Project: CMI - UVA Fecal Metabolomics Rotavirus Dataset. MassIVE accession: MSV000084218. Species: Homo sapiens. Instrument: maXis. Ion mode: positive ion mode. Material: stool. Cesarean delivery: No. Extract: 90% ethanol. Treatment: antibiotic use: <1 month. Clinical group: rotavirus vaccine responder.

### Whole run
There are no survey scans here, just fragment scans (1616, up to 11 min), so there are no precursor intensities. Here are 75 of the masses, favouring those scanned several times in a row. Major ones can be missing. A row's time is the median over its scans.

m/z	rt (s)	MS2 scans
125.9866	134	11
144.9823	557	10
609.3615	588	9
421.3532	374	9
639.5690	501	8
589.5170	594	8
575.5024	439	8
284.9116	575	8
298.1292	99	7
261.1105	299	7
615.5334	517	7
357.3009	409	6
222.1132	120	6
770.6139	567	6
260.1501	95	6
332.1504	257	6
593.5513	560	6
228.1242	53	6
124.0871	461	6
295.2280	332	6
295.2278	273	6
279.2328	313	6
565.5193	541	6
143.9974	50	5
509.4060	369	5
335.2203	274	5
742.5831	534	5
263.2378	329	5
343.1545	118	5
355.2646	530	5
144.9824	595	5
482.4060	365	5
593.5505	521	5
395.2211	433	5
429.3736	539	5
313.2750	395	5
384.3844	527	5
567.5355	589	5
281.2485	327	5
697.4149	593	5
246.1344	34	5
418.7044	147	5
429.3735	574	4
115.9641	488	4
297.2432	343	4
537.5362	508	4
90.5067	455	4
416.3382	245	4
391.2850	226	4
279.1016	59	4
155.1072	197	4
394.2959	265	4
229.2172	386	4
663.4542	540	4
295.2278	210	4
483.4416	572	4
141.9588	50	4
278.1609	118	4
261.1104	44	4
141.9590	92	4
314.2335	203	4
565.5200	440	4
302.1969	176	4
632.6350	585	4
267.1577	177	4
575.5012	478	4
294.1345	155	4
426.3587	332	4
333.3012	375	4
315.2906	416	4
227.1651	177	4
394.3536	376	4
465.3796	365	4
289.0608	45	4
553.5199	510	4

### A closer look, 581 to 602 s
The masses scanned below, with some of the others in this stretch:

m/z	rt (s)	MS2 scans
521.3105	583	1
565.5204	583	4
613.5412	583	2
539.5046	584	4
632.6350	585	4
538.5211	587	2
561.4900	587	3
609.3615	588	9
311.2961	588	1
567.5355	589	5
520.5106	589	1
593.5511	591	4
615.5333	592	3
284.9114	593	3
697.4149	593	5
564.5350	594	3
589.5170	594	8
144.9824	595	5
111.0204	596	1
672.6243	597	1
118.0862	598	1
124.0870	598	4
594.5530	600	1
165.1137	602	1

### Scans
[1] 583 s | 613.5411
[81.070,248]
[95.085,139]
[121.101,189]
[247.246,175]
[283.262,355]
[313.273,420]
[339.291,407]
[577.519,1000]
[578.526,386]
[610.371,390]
Composition C37H73O6+; not identified further. (p = 0.97).
Fragment ions: 81.070 C6H9+ | 95.085 C7H11+ | 121.101 C9H13+ | 313.273 C19H37O3+ | 577.519 C37H69O4+ (loss of 2 H2O)

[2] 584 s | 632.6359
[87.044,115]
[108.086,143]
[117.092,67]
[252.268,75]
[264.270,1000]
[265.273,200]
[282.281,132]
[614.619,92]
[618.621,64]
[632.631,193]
Lipid: Cer 18:1;O2/24:0 (C42H83NO3, [M+H-H2O]+).
Fragment ions: 87.044 C4H7O2+ | 117.092 C6H13O2+ | 252.268 C17H34N+ | 618.621 C41H80NO2+ (loss of CH2) | 632.631 C42H82NO2+ (precursor)

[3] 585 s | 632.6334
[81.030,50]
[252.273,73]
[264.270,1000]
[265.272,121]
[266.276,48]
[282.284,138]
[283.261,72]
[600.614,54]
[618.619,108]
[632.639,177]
Cer 18:1;O2/24:0, C42H83NO3, [M+H-H2O]+; ceramide by its class-specific fragments.
Fragment ions: 618.619 C41H80NO2+ (loss of CH2) | 632.639 C42H82NO2+ (precursor)

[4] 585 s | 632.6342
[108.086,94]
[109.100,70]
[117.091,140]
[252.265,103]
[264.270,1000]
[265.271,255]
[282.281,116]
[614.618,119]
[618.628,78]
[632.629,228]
ceramide; Cer 18:1;O2/24:0; C42H83NO3; [M+H-H2O]+. Double-bond positions are not determined.
Fragment ions: 117.091 C6H13O2+ | 632.629 C42H82NO2+ (precursor)

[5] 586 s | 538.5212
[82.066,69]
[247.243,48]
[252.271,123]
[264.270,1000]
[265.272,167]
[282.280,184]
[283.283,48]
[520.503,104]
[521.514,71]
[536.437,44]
The fragments point to ceramide: Cer 18:1;O2/16:0, C34H67NO3, [M+H]+.
Fragment ions: 247.243 C18H31+ | 282.280 C18H36NO+

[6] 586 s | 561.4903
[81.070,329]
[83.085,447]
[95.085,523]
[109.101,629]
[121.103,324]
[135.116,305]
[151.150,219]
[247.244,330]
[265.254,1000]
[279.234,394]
Composition C36H65O4+; not identified further. (p = 0.99).
Fragment ions: 81.070 C6H9+ | 83.085 C6H11+ | 95.085 C7H11+ | 109.101 C8H13+ | 265.254 C18H33O+

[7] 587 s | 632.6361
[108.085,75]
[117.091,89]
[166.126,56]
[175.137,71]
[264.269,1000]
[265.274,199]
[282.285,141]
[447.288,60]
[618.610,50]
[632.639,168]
[M+H-H2O]+ of Cer 18:1;O2/24:0, C42H83NO3 (rule-based lipid annotation).
Fragment ions: 117.091 C6H13O2+ | 264.269 C18H34N+ | 632.639 C42H82NO2+ (precursor)

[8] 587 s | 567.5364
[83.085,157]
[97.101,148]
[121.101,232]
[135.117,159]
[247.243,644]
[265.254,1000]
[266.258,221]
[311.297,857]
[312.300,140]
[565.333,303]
Composition C36H71O4+; not identified further. (p = 0.97). Class: Fatty Acyls.
Fragment ions: 83.085 C6H11+ | 97.101 C7H13+ | 121.101 C9H13+ | 135.117 C10H15+ | 247.243 C18H31+ | 265.254 C18H33O+

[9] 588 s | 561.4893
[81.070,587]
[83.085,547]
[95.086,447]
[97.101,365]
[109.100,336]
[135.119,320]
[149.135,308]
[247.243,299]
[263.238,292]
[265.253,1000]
Composition C36H65O4+; not identified further. (p = 0.99).
Fragment ions: 81.070 C6H9+ | 83.085 C6H11+ | 95.086 C7H11+ | 97.101 C7H13+ | 247.243 C18H31+ | 263.238 C18H31O+ | 265.253 C18H33O+

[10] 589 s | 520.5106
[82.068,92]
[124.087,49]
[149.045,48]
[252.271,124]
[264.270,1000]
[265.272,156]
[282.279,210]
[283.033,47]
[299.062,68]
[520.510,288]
Elutes with scan 5, and together they fit one molecule, C34H67NO3, as [M+H]+ there and [M+H-H2O]+ here. So this ion is probably C34H66NO2+.
Fragment ions: 264.270 C18H34N+ | 282.279 C18H36NO+ | 520.510 C34H66NO2+ (precursor)

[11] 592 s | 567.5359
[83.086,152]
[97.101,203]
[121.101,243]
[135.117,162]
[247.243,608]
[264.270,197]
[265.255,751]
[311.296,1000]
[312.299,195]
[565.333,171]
Composition C36H71O4+; not identified further. (p = 0.97). Class: Fatty Acyls.
Fragment ions: 83.086 C6H11+ | 97.101 C7H13+ | 121.101 C9H13+ | 135.117 C10H15+ | 311.296 C20H39O2+

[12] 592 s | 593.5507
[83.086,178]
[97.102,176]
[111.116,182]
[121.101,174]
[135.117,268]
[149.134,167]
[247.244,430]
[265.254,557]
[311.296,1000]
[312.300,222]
Composition C38H73O4+; not identified further. (p = 0.99).
Fragment ions: 83.086 C6H11+ | 97.102 C7H13+ | 111.116 C8H15+ | 121.101 C9H13+ | 135.117 C10H15+ | 265.254 C18H33O+ | 311.296 C20H39O2+

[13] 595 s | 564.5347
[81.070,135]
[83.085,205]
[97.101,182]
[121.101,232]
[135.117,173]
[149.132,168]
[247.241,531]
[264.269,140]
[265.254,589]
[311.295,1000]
Tentatively the lipid Cer 36:2;O2 (C36H69NO3, [M+H]+). This scan alone may not settle the call. (p = 0.66).
Fragment ions: 81.070 C6H9+ | 83.085 C6H11+ | 97.101 C7H13+ | 121.101 C9H13+ | 135.117 C10H15+ | 149.132 C11H17+ | 264.269 C18H34N+ | 311.295 C20H39O2+

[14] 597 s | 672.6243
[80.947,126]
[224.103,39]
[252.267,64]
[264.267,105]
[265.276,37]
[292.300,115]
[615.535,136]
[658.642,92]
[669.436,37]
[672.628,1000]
Unknown.

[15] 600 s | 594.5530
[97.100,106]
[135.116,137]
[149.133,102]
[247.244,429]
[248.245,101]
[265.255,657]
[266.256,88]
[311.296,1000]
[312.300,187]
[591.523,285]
Tentative composition C38H73O4+. What was isolated is the M+1 isotope of that ion.

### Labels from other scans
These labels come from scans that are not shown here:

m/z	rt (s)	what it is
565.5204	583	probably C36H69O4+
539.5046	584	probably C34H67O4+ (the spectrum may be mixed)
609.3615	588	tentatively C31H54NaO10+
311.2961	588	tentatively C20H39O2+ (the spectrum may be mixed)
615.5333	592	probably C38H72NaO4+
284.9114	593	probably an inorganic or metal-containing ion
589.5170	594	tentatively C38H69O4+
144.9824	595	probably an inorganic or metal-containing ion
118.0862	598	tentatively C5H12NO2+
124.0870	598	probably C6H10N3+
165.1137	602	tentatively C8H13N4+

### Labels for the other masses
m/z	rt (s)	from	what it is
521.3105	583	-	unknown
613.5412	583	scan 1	C37H73O6+
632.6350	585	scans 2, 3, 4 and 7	Cer 18:1;O2/24:0, C42H83NO3 [M+H-H2O]+
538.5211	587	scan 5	Cer 18:1;O2/16:0, C34H67NO3 [M+H]+
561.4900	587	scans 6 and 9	C36H65O4+
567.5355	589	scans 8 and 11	C36H71O4+
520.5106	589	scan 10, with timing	probably [M+H-H2O]+ of the molecule that gives 538.5211 (Cer 18:1;O2/16:0)
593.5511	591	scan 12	C38H73O4+
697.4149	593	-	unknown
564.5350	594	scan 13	tentatively Cer 36:2;O2, C36H69NO3 [M+H]+
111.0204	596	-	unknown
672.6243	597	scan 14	unknown
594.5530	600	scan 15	perhaps an isotope peak of C38H73O4+

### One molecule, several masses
- At 587 s, 2 masses probably come from one molecule, Cer 18:1;O2/16:0 (C34H67NO3): 538.5211 [M+H]+ and 520.5106 [M+H-H2O]+.